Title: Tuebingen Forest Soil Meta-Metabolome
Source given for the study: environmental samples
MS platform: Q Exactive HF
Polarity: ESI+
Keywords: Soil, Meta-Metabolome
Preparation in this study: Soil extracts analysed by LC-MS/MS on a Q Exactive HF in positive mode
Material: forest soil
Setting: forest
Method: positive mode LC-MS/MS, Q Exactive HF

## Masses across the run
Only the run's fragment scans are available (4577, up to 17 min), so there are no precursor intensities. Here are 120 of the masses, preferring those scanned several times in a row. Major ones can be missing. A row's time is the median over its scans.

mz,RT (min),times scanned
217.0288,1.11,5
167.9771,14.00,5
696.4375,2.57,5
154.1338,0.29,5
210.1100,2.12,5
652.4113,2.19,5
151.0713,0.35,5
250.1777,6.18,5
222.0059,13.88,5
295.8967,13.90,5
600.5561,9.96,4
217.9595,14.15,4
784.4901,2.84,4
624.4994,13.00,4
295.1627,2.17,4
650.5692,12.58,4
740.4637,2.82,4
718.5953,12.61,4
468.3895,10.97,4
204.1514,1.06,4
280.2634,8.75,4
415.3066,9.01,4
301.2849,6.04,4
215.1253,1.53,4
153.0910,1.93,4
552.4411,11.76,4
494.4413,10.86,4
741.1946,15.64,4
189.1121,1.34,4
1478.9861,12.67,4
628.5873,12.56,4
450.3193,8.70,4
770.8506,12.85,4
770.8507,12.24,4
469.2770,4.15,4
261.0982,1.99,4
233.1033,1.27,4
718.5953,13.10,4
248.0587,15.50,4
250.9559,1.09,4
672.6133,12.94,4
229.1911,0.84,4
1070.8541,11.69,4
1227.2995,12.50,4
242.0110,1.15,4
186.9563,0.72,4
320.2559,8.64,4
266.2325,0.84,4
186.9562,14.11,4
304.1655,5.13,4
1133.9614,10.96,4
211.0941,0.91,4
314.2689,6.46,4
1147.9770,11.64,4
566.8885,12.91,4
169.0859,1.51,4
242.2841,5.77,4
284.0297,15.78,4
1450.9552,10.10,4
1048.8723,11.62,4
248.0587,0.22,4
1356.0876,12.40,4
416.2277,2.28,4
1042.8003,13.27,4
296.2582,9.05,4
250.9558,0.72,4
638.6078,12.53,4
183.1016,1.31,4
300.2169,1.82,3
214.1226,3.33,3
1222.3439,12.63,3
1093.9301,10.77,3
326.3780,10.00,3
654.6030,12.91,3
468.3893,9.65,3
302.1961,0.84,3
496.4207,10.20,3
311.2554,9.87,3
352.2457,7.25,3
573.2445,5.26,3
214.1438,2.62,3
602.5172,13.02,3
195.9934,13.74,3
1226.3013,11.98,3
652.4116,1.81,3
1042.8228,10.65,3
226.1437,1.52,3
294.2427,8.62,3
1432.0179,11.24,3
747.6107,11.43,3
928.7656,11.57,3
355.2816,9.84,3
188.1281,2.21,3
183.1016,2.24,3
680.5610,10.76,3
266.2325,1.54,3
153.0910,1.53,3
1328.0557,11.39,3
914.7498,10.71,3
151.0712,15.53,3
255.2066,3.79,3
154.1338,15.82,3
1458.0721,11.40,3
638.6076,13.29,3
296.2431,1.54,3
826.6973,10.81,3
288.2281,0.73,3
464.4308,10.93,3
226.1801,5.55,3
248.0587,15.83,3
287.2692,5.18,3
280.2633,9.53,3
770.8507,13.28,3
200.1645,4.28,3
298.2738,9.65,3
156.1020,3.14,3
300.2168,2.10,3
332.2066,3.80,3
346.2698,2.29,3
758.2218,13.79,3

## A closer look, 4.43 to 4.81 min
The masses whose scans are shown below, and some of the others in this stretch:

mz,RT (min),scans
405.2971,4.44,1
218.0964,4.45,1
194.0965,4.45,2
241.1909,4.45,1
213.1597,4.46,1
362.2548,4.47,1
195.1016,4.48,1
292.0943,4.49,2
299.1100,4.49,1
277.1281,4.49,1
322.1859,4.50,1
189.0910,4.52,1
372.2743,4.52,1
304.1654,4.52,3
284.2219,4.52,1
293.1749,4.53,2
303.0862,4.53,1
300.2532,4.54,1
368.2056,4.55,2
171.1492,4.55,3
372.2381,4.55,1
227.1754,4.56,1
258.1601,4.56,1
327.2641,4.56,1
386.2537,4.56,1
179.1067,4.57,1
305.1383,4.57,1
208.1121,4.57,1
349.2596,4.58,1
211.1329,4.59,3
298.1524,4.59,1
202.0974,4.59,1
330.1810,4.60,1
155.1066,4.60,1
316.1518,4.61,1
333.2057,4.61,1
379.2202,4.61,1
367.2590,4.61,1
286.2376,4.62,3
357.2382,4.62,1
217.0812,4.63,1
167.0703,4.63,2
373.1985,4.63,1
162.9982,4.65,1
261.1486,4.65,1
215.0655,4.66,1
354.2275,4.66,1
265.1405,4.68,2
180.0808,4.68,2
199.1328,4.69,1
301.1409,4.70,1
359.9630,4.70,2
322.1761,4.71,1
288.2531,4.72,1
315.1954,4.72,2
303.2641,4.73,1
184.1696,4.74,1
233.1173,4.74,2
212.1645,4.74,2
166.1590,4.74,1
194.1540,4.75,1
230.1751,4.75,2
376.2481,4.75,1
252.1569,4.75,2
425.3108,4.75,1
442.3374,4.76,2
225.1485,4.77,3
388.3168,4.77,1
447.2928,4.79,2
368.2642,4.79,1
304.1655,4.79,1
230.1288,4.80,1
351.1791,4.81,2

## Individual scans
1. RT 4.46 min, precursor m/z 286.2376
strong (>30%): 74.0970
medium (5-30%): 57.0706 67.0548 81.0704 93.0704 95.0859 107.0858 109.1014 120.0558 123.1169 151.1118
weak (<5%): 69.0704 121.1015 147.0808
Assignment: The ion is C16H32NO3+. (p = 1.00).
Annotated peaks:
  m/z 57.0706 C4H9+
  m/z 67.0548 C5H7+
  m/z 69.0704 C5H9+
  m/z 81.0704 C6H9+
  m/z 93.0704 C7H9+
  m/z 95.0859 C7H11+
  m/z 107.0858 C8H11+
  m/z 109.1014 C8H13+
  m/z 121.1015 C9H13+
  m/z 123.1169 C9H15+
  m/z 147.0808 C10H11O+
  m/z 151.1118 C10H15O+

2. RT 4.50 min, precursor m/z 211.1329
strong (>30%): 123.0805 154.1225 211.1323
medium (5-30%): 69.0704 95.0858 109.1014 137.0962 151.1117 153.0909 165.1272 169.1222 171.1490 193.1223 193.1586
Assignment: Ion C12H19O3+, likely [M+H]+ of C12H18O3; structure open. (p = 0.83).
Annotated peaks:
  m/z 69.0704 C5H9+
  m/z 95.0858 C7H11+
  m/z 109.1014 C8H13+
  m/z 123.0805 C8H11O+ (C4H8O2 lost)
  m/z 137.0962 C9H13O+ (C3H6O2 lost)
  m/z 151.1117 C10H15O+ (C2H4O2 lost)
  m/z 153.0909 C9H13O2+ (C3H6O lost)
  m/z 165.1272 C11H17O+ (CH2O2 lost)
  m/z 169.1222 C10H17O2+ (C2H2O lost)
  m/z 193.1223 C12H17O2+ (H2O lost)
  m/z 211.1323 C12H19O3+ precursor

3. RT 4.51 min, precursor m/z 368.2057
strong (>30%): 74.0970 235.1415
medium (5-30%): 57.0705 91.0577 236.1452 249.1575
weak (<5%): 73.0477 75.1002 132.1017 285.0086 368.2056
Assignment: Low-mass fragments fit 74.0970 C4H12N+, 57.0705 C4H9+. Tentative formulas, best first: C19H30NO6+ 0.29. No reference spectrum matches.

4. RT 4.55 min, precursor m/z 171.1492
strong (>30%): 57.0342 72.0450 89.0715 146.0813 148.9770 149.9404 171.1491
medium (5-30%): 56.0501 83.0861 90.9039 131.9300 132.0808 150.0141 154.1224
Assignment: Ion C9H19N2O+, likely [M+H]+ of C9H18N2O; structure open. (p = 0.80).
Annotated peaks:
  m/z 56.0501 C3H6N+
  m/z 57.0342 C3H5O+
  m/z 72.0450 C3H6NO+ (C6H13N lost)
  m/z 83.0861 C6H11+ (C3H8N2O lost)
  m/z 89.0715 C3H9N2O+ (C6H10 lost)
  m/z 154.1224 C9H16NO+ (NH3 lost)
  m/z 171.1491 C9H19N2O+ precursor

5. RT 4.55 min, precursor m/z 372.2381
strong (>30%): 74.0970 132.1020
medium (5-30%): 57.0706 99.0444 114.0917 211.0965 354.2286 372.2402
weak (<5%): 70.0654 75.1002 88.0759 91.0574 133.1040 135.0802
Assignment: Ion C19H34NO6+, likely [M+H]+ of C19H33NO6; structure open. (p = 0.78).
Annotated peaks:
  m/z 57.0706 C4H9+
  m/z 74.0970 C4H12N+
  m/z 99.0444 C5H7O2+
  m/z 114.0917 C6H12NO+
  m/z 132.1020 C6H14NO2+
  m/z 211.0965 C11H15O4+
  m/z 354.2286 C19H32NO5+ (H2O lost)
  m/z 372.2402 C19H34NO6+ precursor

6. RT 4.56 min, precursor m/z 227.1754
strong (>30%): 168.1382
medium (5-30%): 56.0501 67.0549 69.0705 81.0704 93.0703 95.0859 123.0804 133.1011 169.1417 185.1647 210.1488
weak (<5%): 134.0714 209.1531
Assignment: The ion is C12H23N2O2+. (p = 0.97).
Annotated peaks:
  m/z 56.0501 C3H6N+
  m/z 67.0549 C5H7+
  m/z 69.0705 C5H9+
  m/z 81.0704 C6H9+
  m/z 93.0703 C7H9+
  m/z 95.0859 C7H11+
  m/z 123.0804 C8H11O+
  m/z 133.1011 C10H13+
  m/z 168.1382 C10H18NO+ (C2H5NO lost)
  m/z 185.1647 C10H21N2O+ (C2H2O lost)
  m/z 210.1488 C12H20NO2+ (NH3 lost)

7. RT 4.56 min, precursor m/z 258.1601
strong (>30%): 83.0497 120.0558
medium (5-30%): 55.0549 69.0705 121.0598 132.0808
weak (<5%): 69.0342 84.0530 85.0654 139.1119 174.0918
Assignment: Tentative formulas, best first: C15H20N3O+ 0.67. Top candidate: [M+H]+ of C15H19N3O. Assuming C15H20N3O+: fragments: 139.1119 C9H15O+, 132.0808 C9H10N+, 120.0558 C6H6N3+, 83.0497 C5H7O+, 69.0705 C5H9+, 55.0549 C4H7+. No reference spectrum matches.

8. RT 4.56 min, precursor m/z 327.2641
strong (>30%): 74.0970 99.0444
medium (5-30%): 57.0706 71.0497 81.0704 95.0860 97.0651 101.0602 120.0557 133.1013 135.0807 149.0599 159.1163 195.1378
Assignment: Ion formula probably C18H35N2O3+. (p = 0.55).
Annotated peaks:
  m/z 57.0706 C4H9+
  m/z 71.0497 C4H7O+
  m/z 74.0970 C4H12N+
  m/z 81.0704 C6H9+
  m/z 95.0860 C7H11+
  m/z 97.0651 C6H9O+
  m/z 99.0444 C5H7O2+
  m/z 101.0602 C5H9O2+
  m/z 133.1013 C10H13+
  m/z 135.0807 C9H11O+
  m/z 149.0599 C9H9O2+
  m/z 195.1378 C12H19O2+

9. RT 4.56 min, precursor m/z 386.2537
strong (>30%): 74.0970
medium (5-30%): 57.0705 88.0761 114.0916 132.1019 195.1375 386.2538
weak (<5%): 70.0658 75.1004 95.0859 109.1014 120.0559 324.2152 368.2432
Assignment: Ion C20H36NO6+, likely [M+H]+ of C20H35NO6; structure open. (p = 0.78).
Annotated peaks:
  m/z 57.0705 C4H9+
  m/z 70.0658 C4H8N+
  m/z 74.0970 C4H12N+
  m/z 88.0761 C4H10NO+
  m/z 114.0916 C6H12NO+
  m/z 132.1019 C6H14NO2+
  m/z 386.2538 C20H36NO6+ precursor

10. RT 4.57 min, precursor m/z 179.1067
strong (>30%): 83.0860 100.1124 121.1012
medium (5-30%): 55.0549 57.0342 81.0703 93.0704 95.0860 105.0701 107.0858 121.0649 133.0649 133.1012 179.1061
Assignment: The ion is C11H15O2+. (p = 1.00).
Annotated peaks:
  m/z 55.0549 C4H7+
  m/z 57.0342 C3H5O+
  m/z 81.0703 C6H9+ (C5H6O2 lost)
  m/z 83.0860 C6H11+ (C5H4O2 lost)
  m/z 93.0704 C7H9+ (C4H6O2 lost)
  m/z 95.0860 C7H11+ (C4H4O2 lost)
  m/z 105.0701 C8H9+ (C3H6O2 lost)
  m/z 107.0858 C8H11+ (C3H4O2 lost)
  m/z 121.0649 C8H9O+ (C3H6O lost)
  m/z 121.1012 C9H13+ (C2H2O2 lost)
  m/z 133.0649 C9H9O+ (C2H6O lost)
  m/z 133.1012 C10H13+ (CH2O2 lost)
  m/z 179.1061 C11H15O2+ precursor

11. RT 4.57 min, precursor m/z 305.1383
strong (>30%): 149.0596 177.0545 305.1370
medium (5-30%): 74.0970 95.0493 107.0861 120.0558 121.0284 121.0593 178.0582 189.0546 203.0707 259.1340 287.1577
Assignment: Mass differences fit CH2O2 to 259.1340. Low-mass fragments fit 121.0284 C7H5O2+, 120.0558 C6H6N3+, 107.0861 C8H11+, 95.0493 C6H7O+, 74.0970 C4H12N+. No confident formula. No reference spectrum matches.

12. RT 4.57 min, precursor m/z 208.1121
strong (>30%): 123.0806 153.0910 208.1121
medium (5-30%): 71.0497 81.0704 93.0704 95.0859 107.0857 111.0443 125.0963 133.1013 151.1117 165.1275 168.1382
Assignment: Low-mass fragments fit 93.0704 C7H9+, 81.0704 C6H9+, 71.0497 C4H7O+. No confident formula. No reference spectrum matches.

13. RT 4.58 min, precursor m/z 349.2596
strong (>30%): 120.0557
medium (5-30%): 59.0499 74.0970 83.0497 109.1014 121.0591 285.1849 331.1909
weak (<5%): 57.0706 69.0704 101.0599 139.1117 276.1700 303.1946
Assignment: Low-mass fragments fit 120.0557 C6H6N3+, 109.1014 C8H13+, 83.0497 C5H7O+, 74.0970 C4H12N+. Tentative formulas, best first: C19H33N4O2+ 0.34. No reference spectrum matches.

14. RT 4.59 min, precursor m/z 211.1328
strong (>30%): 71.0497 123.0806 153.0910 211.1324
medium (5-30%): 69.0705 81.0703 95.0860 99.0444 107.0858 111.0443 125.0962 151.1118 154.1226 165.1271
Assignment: Ion C12H19O3+, likely [M+H]+ of C12H18O3; structure open. (p = 0.83).
Annotated peaks:
  m/z 69.0705 C5H9+
  m/z 71.0497 C4H7O+
  m/z 81.0703 C6H9+
  m/z 95.0860 C7H11+
  m/z 99.0444 C5H7O2+
  m/z 107.0858 C8H11+
  m/z 111.0443 C6H7O2+
  m/z 123.0806 C8H11O+ (C4H8O2 lost)
  m/z 125.0962 C8H13O+ (C4H6O2 lost)
  m/z 151.1118 C10H15O+ (C2H4O2 lost)
  m/z 153.0910 C9H13O2+ (C3H6O lost)
  m/z 165.1271 C11H17O+ (CH2O2 lost)
  m/z 211.1324 C12H19O3+ precursor

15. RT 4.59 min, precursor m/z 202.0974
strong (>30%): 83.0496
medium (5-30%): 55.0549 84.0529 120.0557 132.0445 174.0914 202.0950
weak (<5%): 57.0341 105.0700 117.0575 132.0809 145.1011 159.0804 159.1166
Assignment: The ion is C11H12N3O+. (p = 0.93).
Annotated peaks:
  m/z 55.0549 C4H7+
  m/z 83.0496 C5H7O+
  m/z 120.0557 C6H6N3+ (C5H6O lost)
  m/z 132.0445 C8H6NO+ (C3H6N2 lost)
  m/z 132.0809 C9H10N+ (C2H2N2O lost)

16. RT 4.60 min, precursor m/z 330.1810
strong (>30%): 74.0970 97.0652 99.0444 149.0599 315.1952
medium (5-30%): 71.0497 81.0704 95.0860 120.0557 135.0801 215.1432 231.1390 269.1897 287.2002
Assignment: Low-mass fragments fit 120.0557 C6H6N3+, 99.0444 C5H7O2+, 97.0652 C6H9O+, 95.0860 C7H11+, 81.0704 C6H9+, 74.0970 C4H12N+, 71.0497 C4H7O+. No confident formula. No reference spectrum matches.

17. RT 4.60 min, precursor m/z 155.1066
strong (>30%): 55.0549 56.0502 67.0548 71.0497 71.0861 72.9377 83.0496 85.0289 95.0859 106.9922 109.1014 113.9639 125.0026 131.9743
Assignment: The ion is C9H15O2+. (p = 1.00).
Annotated peaks:
  m/z 55.0549 C4H7+
  m/z 67.0548 C5H7+ (C4H8O2 lost)
  m/z 71.0497 C4H7O+ (C5H8O lost)
  m/z 71.0861 C5H11+ (C4H4O2 lost)
  m/z 83.0496 C5H7O+ (C4H8O lost)
  m/z 85.0289 C4H5O2+ (C5H10 lost)
  m/z 95.0859 C7H11+ (C2H4O2 lost)
  m/z 109.1014 C8H13+ (CH2O2 lost)
Candidates, with the chance of each:
  0.10 5-pentyl-3H-furan-2-one, CCCCCC1=CCC(=O)O1 as [M+H]+
  0.06 4-oxononanoic acid, CCCCCC(=O)CCC(=O)O as [M+H-H2O]+
  0.84 something else

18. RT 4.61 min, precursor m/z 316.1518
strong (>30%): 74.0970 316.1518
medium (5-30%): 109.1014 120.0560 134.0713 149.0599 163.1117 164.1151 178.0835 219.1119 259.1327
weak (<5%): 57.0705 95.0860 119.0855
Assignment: Low-mass fragments fit 134.0713 C7H8N3+, 120.0560 C6H6N3+, 119.0855 C9H11+, 109.1014 C8H13+, 95.0860 C7H11+, 74.0970 C4H12N+, 57.0705 C4H9+. Tentative formulas, best first: C14H18N7O2+ 0.11. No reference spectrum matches.

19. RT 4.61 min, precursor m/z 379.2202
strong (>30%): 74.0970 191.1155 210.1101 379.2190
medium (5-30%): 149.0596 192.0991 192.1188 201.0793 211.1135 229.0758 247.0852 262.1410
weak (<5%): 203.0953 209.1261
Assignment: Low-mass fragments fit 74.0970 C4H12N+. No confident formula. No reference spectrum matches.

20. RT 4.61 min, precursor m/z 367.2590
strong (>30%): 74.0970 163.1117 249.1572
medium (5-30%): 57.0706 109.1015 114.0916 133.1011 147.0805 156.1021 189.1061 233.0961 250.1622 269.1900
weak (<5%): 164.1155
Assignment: Ion formula probably C20H35N2O4+. (p = 0.59).
Annotated peaks:
  m/z 57.0706 C4H9+
  m/z 74.0970 C4H12N+
  m/z 109.1015 C8H13+
  m/z 114.0916 C6H12NO+
  m/z 133.1011 C10H13+
  m/z 147.0805 C10H11O+
  m/z 156.1021 C8H14NO2+
  m/z 163.1117 C11H15O+
  m/z 269.1900 C19H25O+

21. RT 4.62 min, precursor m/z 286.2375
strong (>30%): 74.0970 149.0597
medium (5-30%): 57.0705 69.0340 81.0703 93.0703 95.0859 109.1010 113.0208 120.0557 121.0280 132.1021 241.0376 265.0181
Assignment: Ion C16H32NO3+, likely [M+H]+ of C16H31NO3; structure open. (p = 0.73).
Annotated peaks:
  m/z 57.0705 C4H9+
  m/z 69.0340 C4H5O+
  m/z 74.0970 C4H12N+
  m/z 81.0703 C6H9+
  m/z 93.0703 C7H9+
  m/z 95.0859 C7H11+
  m/z 109.1010 C8H13+
  m/z 132.1021 C6H14NO2+

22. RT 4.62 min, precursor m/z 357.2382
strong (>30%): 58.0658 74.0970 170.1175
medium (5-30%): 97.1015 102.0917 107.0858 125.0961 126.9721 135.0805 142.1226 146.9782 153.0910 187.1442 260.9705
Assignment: Low-mass fragments fit 135.0805 C9H11O+, 125.0961 C8H13O+, 107.0858 C8H11+, 102.0917 C5H12NO+, 97.1015 C7H13+, 74.0970 C4H12N+. No confident formula. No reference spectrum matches.

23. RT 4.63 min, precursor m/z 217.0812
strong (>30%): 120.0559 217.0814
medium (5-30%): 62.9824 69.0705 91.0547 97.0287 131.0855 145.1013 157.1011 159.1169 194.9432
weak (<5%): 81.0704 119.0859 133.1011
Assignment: Low-mass fragments fit 131.0855 C10H11+, 120.0559 C6H6N3+, 97.0287 C5H5O2+, 91.0547 C7H7+. No confident formula. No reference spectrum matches.

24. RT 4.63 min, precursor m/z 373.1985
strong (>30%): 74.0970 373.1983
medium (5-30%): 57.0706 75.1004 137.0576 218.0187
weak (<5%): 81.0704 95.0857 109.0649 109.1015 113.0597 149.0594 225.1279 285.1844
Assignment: The ion is C20H30NaO5+. This scan alone may not settle the call. Some main peaks are unassigned, so the spectrum may be mixed.

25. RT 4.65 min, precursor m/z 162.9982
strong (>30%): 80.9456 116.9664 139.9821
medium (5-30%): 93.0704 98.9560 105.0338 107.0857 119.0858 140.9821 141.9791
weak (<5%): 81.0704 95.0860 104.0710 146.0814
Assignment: Likely inorganic or metal-containing ion. (p = 0.80)

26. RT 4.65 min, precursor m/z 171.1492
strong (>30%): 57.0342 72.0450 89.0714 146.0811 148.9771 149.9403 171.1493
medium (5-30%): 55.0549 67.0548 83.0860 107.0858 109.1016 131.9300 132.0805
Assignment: Ion C9H19N2O+, likely [M+H]+ of C9H18N2O; structure open. (p = 0.78).
Annotated peaks:
  m/z 55.0549 C4H7+
  m/z 57.0342 C3H5O+
  m/z 67.0548 C5H7+
  m/z 72.0450 C3H6NO+ (C6H13N lost)
  m/z 83.0860 C6H11+ (C3H8N2O lost)
  m/z 89.0714 C3H9N2O+ (C6H10 lost)
  m/z 107.0858 C8H11+
  m/z 109.1016 C8H13+ (CH6N2O lost)
  m/z 171.1493 C9H19N2O+ precursor

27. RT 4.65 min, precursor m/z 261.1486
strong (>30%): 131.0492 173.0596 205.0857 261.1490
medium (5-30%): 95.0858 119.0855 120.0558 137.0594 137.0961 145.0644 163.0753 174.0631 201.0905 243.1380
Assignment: The ion is C16H21O3+. (p = 1.00).
Annotated peaks:
  m/z 95.0858 C7H11+
  m/z 119.0855 C9H11+
  m/z 131.0492 C9H7O+
  m/z 137.0594 C8H9O2+
  m/z 137.0961 C9H13O+
  m/z 145.0644 C10H9O+
  m/z 163.0753 C10H11O2+ (C6H10O lost)
  m/z 173.0596 C11H9O2+ (C5H12O lost)
  m/z 205.0857 C12H13O3+ (C4H8 lost)
  m/z 243.1380 C16H19O2+ (H2O lost)
  m/z 261.1490 C16H21O3+ precursor

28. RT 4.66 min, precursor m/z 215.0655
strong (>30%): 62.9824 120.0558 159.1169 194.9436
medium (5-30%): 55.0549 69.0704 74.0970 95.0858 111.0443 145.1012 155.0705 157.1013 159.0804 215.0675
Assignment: Low-mass fragments fit 120.0558 C6H6N3+, 111.0443 C6H7O2+, 55.0549 C4H7+. No confident formula. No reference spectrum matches.

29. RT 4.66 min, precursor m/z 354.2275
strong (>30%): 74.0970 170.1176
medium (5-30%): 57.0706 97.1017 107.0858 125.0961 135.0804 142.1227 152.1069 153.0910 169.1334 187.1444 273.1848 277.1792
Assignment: Ion formula probably C19H32NO5+. (p = 0.77).
Annotated peaks:
  m/z 57.0706 C4H9+
  m/z 74.0970 C4H12N+
  m/z 97.1017 C7H13+
  m/z 107.0858 C8H11+
  m/z 125.0961 C8H13O+
  m/z 135.0804 C9H11O+
  m/z 142.1227 C8H16NO+
  m/z 152.1069 C9H14NO+
  m/z 153.0910 C9H13O2+
  m/z 170.1176 C9H16NO2+

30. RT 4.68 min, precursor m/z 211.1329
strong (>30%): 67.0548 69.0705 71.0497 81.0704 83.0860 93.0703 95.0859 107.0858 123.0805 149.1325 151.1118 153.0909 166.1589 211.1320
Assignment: Mass differences fit C2H4O2 to 151.1118. Low-mass fragments fit 149.1325 C11H17+, 123.0805 C8H11O+, 107.0858 C8H11+, 95.0859 C7H11+, 93.0703 C7H9+, 83.0860 C6H11+, 81.0704 C6H9+, 71.0497 C4H7O+, 69.0705 C5H9+, 67.0548 C5H7+. No confident formula. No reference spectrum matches.

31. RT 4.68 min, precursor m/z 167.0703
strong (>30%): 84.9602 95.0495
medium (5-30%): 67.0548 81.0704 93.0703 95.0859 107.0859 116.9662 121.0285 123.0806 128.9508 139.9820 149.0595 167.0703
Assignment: Ion C9H11O3+, likely [M+H]+ of C9H10O3; structure open. (p = 0.92).
Annotated peaks:
  m/z 67.0548 C5H7+
  m/z 81.0704 C6H9+ (C3H2O3 lost)
  m/z 93.0703 C7H9+ (C2H2O3 lost)
  m/z 95.0495 C6H7O+ (C3H4O2 lost)
  m/z 95.0859 C7H11+ (C2O3 lost)
  m/z 121.0285 C7H5O2+ (C2H6O lost)
  m/z 123.0806 C8H11O+ (CO2 lost)
  m/z 149.0595 C9H9O2+ (H2O lost)
  m/z 167.0703 C9H11O3+ precursor
Candidates for C9H10O3 [M+H]+, with the chance of each:
  0.06 3,5-Dimethoxybenzaldehyde, COc1cc(C=O)cc(OC)c1
  0.04 4-methyl-3a,4,5,7a-tetrahydro-2-benzofuran-1,3-dione, CC1CC=CC2C(=O)OC(=O)C12
  0.04 2,5-Dimethoxybenzaldehyde, COc1ccc(OC)c(C=O)c1
  0.04 3-ethoxybenzoic acid, CCOc1cccc(C(=O)O)c1
  0.82 something else

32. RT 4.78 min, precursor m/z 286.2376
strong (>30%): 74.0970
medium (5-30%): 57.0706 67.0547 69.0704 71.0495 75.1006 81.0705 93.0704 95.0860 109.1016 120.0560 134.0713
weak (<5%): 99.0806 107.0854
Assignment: The ion is C16H32NO3+. (p = 1.00).
Annotated peaks:
  m/z 57.0706 C4H9+
  m/z 67.0547 C5H7+
  m/z 69.0704 C5H9+
  m/z 71.0495 C4H7O+
  m/z 81.0705 C6H9+
  m/z 93.0704 C7H9+
  m/z 95.0860 C7H11+
  m/z 99.0806 C6H11O+
  m/z 107.0854 C8H11+
  m/z 109.1016 C8H13+

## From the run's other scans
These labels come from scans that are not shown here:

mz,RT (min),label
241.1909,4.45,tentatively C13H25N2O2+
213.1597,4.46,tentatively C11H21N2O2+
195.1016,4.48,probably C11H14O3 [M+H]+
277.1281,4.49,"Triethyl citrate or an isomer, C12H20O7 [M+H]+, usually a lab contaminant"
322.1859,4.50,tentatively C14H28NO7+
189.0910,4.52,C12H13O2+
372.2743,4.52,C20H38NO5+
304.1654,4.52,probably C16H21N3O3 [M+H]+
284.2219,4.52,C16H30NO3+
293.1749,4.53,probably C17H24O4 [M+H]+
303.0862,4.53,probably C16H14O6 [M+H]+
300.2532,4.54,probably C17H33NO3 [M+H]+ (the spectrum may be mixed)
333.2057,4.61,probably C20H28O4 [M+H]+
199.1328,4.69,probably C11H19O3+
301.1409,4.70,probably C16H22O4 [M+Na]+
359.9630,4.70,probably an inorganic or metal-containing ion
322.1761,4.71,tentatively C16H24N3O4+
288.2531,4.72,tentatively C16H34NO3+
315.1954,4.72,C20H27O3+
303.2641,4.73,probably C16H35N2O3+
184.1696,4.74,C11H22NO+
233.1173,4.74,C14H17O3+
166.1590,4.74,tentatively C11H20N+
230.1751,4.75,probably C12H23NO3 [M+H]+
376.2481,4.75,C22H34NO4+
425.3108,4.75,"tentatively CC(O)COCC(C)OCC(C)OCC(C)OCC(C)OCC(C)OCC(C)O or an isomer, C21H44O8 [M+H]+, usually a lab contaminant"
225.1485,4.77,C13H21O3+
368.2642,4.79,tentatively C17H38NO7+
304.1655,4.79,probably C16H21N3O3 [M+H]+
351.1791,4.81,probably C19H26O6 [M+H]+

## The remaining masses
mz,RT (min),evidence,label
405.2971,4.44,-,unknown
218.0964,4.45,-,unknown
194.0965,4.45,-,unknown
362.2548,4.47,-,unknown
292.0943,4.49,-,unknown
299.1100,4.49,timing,"probably [M+Na]+ of the molecule that gives 277.1281 (Triethyl citrate or an isomer), usually a lab contaminant"
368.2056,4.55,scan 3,unknown
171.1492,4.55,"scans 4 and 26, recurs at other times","probably C9H18N2O [M+H]+ (perhaps background, or a peak's tail)"
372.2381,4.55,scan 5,probably C19H33NO6 [M+H]+
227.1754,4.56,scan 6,C12H23N2O2+
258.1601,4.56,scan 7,unknown
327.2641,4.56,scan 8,tentatively C18H35N2O3+
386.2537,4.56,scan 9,probably C20H35NO6 [M+H]+
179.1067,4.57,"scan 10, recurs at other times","C11H15O2+ (perhaps background, or a peak's tail)"
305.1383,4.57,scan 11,unknown
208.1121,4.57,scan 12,unknown
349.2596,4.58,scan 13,unknown
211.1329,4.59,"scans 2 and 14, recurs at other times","probably C12H18O3 [M+H]+ (perhaps background, or a peak's tail)"
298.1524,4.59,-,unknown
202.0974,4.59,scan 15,C11H12N3O+
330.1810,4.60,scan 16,unknown
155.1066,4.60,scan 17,C9H15O2+
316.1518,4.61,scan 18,unknown
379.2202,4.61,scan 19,unknown
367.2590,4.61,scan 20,tentatively C20H35N2O4+
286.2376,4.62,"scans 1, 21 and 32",probably C16H31NO3 [M+H]+
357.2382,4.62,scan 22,unknown
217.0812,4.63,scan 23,unknown
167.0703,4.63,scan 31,probably C9H10O3 [M+H]+
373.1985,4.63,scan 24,probably C20H30NaO5+ (the spectrum may be mixed)
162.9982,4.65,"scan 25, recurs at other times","probably an inorganic or metal-containing ion (perhaps background, or a peak's tail)"
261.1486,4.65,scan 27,C16H21O3+
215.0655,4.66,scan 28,unknown
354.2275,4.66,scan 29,tentatively C19H32NO5+
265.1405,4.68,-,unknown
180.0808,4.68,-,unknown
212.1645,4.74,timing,probably [M+H-H2O]+ of the molecule that gives 230.1751 (C12H23NO3)
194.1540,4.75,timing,probably [M+H-2H2O]+ of the molecule that gives 230.1751 (C12H23NO3)
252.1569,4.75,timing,probably [M+Na]+ of the molecule that gives 230.1751 (C12H23NO3)
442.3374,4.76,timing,"probably [M+NH4]+ of the molecule that gives 425.3108 (tentatively CC(O)COCC(C)OCC(C)OCC(C)OCC(C)OCC(C)OCC(C)O or an isomer), usually a lab contaminant"
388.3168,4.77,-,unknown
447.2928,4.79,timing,"probably [M+Na]+ of the molecule that gives 425.3108 (tentatively CC(O)COCC(C)OCC(C)OCC(C)OCC(C)OCC(C)OCC(C)O or an isomer), usually a lab contaminant"
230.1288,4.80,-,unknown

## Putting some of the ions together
- At 4.49 min, 2 masses probably come from one molecule, Triethyl citrate or an isomer (C12H20O7), usually a lab contaminant: 277.1281 [M+H]+ and 299.1100 [M+Na]+.
- At 4.75 min, 4 masses probably come from one molecule, C12H23NO3: 230.1751 [M+H]+, 252.1569 [M+Na]+, 212.1645 [M+H-H2O]+ and 194.1540 [M+H-2H2O]+.
- At 4.75 min, 3 masses probably come from one molecule, tentatively CC(O)COCC(C)OCC(C)OCC(C)OCC(C)OCC(C)OCC(C)O or an isomer (C21H44O8), usually a lab contaminant: 425.3108 [M+H]+, 447.2928 [M+Na]+ and 442.3374 [M+NH4]+.